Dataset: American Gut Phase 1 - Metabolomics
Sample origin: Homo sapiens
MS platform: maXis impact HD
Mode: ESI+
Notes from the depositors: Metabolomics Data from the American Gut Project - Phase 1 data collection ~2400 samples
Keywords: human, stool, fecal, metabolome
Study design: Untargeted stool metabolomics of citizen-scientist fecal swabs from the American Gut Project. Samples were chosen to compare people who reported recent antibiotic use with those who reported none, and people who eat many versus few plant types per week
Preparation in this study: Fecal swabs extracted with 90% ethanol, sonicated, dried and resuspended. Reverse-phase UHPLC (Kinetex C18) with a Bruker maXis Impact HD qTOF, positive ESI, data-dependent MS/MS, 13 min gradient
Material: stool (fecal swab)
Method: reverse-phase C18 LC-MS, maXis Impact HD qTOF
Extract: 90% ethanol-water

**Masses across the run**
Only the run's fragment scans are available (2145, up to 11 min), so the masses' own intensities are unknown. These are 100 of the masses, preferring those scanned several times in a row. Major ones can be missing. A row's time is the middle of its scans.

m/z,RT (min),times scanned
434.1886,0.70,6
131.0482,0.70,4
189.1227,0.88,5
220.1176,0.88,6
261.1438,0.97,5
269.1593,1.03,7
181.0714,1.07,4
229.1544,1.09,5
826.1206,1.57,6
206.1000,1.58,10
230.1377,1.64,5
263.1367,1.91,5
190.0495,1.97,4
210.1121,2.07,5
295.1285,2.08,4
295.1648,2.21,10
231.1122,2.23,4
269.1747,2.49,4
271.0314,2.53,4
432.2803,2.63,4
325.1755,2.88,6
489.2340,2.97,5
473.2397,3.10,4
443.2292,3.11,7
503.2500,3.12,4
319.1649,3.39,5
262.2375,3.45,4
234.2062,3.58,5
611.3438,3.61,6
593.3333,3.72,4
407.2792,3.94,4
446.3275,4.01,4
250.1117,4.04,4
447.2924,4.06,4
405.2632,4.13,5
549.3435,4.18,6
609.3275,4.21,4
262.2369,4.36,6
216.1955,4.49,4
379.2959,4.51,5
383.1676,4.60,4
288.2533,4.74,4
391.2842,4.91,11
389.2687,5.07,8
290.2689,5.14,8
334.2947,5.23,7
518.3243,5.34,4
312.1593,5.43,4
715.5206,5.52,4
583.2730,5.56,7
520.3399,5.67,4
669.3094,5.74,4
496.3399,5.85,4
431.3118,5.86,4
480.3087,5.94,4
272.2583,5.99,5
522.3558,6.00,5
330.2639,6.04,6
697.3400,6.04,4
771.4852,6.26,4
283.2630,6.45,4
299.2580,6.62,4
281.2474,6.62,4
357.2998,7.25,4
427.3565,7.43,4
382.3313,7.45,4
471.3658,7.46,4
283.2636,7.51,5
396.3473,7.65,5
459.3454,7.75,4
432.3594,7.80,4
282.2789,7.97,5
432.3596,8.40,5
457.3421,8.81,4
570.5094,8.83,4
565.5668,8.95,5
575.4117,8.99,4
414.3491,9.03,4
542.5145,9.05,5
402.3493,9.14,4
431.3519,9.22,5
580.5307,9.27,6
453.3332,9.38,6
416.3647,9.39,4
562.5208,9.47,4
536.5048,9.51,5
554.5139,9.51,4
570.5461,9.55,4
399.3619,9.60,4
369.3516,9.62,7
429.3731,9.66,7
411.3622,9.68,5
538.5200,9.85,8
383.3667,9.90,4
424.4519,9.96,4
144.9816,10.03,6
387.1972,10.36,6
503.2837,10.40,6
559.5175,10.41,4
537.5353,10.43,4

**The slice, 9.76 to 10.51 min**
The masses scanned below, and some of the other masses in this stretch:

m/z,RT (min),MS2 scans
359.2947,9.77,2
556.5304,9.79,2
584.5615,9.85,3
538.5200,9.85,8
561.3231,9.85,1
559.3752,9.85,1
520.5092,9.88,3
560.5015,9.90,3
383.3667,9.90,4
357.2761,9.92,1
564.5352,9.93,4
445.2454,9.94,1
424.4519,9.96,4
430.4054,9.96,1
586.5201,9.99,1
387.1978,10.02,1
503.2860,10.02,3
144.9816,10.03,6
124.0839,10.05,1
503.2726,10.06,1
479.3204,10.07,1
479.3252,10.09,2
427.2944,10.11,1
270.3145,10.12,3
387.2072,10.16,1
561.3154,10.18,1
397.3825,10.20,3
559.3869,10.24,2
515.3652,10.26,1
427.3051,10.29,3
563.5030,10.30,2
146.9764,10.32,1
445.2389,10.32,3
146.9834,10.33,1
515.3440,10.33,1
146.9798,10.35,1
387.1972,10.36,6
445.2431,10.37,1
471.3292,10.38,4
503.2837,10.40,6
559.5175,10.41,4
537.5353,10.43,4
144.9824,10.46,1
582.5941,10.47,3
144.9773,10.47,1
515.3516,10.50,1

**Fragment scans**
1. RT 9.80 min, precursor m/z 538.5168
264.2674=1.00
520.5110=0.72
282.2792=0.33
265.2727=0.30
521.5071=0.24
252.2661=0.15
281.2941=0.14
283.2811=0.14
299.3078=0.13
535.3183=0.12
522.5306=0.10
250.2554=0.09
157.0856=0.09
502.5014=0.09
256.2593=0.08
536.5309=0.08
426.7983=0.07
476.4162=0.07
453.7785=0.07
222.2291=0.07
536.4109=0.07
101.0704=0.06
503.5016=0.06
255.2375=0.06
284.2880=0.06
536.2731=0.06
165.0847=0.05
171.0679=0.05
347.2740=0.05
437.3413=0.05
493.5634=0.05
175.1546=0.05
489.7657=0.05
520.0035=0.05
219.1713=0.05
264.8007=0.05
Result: ceramide; Cer 18:1;O2/16:0; C34H67NO3; [M+H]+.
Annotated peaks: 157.0856 C8H13O3+; 264.2674 C18H34N+; 282.2792 C18H36NO+

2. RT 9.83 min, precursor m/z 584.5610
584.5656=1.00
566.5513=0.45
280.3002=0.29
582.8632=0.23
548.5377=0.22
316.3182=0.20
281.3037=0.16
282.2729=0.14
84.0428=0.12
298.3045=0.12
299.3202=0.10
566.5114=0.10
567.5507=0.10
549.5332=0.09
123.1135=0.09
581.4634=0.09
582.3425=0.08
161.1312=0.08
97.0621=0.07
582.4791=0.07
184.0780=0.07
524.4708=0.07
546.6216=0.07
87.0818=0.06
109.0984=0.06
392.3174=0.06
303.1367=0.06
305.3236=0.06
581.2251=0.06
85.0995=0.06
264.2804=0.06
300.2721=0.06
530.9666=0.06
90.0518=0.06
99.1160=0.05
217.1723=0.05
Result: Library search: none. No confident formula. Precursor loses 2 H2O to 548.5377. Low-mass fragments fit 161.1312 C12H17+, 99.1160 C7H15+.

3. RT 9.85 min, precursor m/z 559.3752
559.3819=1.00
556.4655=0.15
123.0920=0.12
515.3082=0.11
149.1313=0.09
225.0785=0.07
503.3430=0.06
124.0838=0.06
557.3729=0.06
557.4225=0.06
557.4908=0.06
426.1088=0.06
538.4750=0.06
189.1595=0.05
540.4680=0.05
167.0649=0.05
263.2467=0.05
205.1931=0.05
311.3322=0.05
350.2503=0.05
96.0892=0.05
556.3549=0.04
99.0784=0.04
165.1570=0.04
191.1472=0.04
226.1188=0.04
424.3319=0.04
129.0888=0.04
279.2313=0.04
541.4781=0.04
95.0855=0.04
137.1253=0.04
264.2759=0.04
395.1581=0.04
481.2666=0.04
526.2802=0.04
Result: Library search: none. No confident formula. Low-mass fragments fit 149.1313 C11H17+, 95.0855 C7H11+.

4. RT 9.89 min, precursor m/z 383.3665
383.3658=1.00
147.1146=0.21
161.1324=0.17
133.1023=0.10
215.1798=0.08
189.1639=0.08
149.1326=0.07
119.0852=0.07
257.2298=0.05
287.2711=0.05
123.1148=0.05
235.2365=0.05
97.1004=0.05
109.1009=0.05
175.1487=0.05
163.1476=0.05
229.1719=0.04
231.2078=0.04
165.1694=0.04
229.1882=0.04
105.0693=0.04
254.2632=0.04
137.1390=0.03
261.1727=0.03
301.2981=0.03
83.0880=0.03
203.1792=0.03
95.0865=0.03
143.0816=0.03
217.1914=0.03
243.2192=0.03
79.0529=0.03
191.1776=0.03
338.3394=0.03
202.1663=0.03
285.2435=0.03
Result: Tentative composition C28H47+.

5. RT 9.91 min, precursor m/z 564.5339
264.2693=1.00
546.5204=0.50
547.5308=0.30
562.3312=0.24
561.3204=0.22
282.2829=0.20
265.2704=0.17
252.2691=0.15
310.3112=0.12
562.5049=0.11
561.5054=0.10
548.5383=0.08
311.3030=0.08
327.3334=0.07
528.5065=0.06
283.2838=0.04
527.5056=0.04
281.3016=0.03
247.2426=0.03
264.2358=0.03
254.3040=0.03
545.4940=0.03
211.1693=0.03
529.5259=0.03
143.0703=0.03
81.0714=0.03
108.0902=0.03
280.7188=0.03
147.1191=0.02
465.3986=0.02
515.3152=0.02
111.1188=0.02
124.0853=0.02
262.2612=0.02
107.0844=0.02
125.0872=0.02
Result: Ion formula C36H70NO3+; adduct and structure open. A better scan would help confirm this.

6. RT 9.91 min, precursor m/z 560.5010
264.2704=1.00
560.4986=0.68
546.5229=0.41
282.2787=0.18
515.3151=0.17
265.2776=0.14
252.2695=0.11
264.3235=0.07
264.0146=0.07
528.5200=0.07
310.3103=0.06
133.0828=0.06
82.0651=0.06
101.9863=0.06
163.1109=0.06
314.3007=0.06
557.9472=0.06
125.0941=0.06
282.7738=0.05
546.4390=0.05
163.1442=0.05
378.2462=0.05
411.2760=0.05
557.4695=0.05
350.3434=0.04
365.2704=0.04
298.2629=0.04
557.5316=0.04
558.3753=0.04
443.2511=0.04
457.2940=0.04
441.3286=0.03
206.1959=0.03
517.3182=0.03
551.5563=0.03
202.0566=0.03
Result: Elutes with scan 1, and together they fit one molecule, C34H67NO3, as [M+H]+ there and [M+Na]+ here. That would make the ion C34H67NNaO3+.

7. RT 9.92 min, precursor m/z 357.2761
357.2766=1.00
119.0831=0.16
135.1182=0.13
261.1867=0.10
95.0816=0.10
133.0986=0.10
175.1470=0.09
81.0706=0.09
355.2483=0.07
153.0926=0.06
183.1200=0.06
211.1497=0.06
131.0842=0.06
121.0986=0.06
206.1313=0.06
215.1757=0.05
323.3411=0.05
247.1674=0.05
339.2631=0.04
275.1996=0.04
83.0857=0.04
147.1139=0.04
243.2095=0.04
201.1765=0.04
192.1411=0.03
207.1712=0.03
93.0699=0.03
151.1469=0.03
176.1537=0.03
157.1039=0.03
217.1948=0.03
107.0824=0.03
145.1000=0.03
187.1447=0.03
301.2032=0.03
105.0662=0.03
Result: Tentative composition C22H38NaO2+.

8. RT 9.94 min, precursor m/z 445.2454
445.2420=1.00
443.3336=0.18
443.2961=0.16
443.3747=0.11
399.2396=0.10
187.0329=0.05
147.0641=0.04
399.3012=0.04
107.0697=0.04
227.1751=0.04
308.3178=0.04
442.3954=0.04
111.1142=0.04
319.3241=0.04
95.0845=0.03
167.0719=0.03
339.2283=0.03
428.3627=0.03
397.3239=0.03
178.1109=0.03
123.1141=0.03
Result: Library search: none. No confident formula. Precursor loses CH2O2 to 399.2396. Low-mass fragments fit 107.0697 C4H11O3+, 95.0845 C7H11+.

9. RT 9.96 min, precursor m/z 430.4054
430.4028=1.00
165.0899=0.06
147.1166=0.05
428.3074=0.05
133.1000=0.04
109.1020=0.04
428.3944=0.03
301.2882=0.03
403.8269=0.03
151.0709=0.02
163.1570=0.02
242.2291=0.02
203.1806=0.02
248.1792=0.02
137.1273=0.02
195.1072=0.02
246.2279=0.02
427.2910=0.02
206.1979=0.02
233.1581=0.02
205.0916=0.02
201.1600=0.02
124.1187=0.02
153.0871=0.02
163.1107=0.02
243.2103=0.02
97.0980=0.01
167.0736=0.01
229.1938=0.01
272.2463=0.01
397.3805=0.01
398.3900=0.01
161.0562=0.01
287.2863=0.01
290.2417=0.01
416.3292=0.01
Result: Tentative composition C29H52NO+. A better scan would help confirm this.

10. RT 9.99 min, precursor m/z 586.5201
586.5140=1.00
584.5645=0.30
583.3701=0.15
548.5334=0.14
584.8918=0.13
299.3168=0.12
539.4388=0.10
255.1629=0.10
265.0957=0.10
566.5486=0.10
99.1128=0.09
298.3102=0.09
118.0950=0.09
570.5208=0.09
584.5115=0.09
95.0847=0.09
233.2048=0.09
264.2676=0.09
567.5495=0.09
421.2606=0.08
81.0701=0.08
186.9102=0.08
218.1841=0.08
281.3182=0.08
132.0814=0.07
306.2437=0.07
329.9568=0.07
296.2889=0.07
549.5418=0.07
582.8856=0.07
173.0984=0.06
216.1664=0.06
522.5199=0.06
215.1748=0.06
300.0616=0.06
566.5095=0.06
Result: Tentative composition C38H68NO3+. A better scan would help confirm this.

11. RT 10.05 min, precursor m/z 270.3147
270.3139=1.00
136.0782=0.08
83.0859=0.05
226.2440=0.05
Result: Tentative composition C18H40N+.

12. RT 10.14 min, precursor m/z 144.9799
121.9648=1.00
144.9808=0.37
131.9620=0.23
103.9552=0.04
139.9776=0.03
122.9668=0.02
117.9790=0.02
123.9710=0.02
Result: Reads as inorganic or metal-containing ion. Estimated probability 0.80.

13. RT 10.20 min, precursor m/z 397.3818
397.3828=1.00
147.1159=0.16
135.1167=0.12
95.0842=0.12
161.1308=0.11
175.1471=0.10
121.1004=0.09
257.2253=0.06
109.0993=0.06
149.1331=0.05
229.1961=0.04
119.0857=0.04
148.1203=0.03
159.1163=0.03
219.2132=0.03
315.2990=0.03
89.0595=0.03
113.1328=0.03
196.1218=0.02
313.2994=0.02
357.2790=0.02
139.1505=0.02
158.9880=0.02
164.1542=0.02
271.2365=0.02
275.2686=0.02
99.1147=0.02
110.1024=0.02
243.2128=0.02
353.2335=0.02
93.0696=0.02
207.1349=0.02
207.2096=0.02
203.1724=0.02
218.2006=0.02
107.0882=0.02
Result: Tentative composition C29H49+.

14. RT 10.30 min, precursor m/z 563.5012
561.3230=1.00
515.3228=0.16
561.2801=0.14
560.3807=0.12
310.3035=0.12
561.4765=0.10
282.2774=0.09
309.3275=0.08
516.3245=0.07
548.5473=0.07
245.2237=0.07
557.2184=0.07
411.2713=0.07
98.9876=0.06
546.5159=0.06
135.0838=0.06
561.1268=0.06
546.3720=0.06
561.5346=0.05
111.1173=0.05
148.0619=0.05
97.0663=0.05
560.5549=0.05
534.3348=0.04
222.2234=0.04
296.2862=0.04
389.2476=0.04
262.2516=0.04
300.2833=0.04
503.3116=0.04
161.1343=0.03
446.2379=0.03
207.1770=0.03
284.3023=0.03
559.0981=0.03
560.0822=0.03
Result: Ion formula C36H67O4+; adduct and structure open. A better scan would help confirm this. Much of the strong signal is not assigned to this ion.

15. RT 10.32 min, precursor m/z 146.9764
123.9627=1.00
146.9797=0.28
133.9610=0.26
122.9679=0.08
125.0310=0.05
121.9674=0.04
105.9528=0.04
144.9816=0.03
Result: Reads as inorganic or metal-containing ion. Estimated probability 0.80.

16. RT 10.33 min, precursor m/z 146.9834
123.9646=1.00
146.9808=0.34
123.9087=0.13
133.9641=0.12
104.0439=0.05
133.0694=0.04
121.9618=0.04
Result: Reads as inorganic or metal-containing ion. A better scan would help confirm this. Estimated probability 0.51.

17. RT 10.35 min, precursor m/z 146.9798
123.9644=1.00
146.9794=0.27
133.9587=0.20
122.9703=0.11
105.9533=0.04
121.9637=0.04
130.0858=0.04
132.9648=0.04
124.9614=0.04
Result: Reads as inorganic or metal-containing ion. Estimated probability 0.80.

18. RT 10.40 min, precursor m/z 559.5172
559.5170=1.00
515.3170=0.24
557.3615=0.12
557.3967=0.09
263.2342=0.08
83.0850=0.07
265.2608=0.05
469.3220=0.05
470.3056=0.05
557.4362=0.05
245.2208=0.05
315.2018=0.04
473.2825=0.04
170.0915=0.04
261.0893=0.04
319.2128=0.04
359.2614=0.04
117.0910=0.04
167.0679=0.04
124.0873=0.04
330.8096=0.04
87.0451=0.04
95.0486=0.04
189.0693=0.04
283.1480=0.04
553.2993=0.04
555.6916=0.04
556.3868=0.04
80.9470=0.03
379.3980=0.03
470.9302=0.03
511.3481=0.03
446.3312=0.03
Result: Tentative composition C34H68N2NaO2+. Another ion of the same compound would help confirm this.

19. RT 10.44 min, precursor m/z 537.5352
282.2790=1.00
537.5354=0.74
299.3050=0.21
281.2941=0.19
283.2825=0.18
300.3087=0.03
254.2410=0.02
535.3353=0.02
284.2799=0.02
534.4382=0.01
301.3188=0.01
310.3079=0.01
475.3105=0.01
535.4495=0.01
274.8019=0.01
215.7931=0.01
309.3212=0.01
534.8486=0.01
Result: [M+H]+ of C34H68N2O2; a weak lead is N-[2-(hexadecanoylamino)ethyl]hexadecanamide, CCCCCCCCCCCCCCCC(=O)NCCNC(=O)CCCCCCCCCCCCCCC or something close to it. Estimated probability 0.68.
Annotated peaks: 281.2941 C18H37N2+; 282.2790 C18H36NO+; 299.3050 C18H39N2O+; 537.5354 precursor

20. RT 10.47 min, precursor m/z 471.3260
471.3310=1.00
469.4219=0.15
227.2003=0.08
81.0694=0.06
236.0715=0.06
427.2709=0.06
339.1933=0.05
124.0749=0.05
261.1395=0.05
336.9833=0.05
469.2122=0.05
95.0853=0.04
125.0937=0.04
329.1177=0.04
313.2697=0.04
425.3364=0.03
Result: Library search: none. No confident formula. Low-mass fragments fit 95.0853 C7H11+, 81.0694 C6H9+.

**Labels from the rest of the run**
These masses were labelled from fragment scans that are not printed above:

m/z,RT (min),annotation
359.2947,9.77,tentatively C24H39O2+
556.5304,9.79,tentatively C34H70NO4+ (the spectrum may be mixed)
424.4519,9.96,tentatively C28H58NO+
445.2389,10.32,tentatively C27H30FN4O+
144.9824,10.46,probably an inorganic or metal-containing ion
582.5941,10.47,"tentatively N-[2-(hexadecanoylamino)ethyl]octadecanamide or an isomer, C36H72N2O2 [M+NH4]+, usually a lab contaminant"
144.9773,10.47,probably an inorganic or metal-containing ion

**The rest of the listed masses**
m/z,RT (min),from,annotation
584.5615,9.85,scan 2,not assigned
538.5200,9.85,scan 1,"Cer 18:1;O2/16:0, C34H67NO3 [M+H]+"
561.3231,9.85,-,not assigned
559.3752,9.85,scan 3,not assigned
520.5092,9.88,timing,probably [M+H-H2O]+ of the molecule that gives 538.5200 (Cer 18:1;O2/16:0)
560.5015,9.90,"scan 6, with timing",probably [M+Na]+ of the molecule that gives 538.5200 (Cer 18:1;O2/16:0)
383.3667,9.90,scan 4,tentatively C28H47+
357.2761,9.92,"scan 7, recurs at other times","tentatively C22H38NaO2+ (perhaps background, or a peak's tail)"
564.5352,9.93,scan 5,probably C36H70NO3+
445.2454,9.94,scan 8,not assigned
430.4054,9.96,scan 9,tentatively C29H52NO+
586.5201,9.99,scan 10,tentatively C38H68NO3+
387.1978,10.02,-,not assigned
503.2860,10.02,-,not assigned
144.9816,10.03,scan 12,probably an inorganic or metal-containing ion
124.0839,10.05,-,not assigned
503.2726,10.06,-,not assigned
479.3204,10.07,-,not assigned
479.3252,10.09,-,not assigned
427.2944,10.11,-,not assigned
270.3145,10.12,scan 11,tentatively C18H40N+
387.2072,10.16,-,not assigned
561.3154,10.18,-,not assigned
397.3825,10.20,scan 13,tentatively C29H49+
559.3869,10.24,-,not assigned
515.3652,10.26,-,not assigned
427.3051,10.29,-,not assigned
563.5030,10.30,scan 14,probably C36H67O4+ (the spectrum may be mixed)
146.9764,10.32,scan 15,probably an inorganic or metal-containing ion
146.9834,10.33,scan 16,probably an inorganic or metal-containing ion
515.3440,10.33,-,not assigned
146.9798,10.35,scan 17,probably an inorganic or metal-containing ion
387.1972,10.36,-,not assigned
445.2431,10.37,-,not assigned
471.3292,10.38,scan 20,not assigned
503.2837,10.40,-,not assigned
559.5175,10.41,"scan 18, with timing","probably [M+Na]+ of the molecule that gives 537.5353 (tentatively N-[2-(hexadecanoylamino)ethyl]hexadecanamide or an isomer), usually a lab contaminant"
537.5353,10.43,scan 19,"tentatively N-[2-(hexadecanoylamino)ethyl]hexadecanamide or an isomer, C34H68N2O2 [M+H]+, usually a lab contaminant"
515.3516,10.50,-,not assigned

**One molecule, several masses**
- At 9.85 min, 3 masses probably come from one molecule, Cer 18:1;O2/16:0 (C34H67NO3): 538.5200 [M+H]+, 560.5015 [M+Na]+ and 520.5092 [M+H-H2O]+.
- At 10.43 min, 2 masses probably come from one molecule, tentatively N-[2-(hexadecanoylamino)ethyl]hexadecanamide or an isomer (C34H68N2O2), usually a lab contaminant: 537.5353 [M+H]+ and 559.5175 [M+Na]+.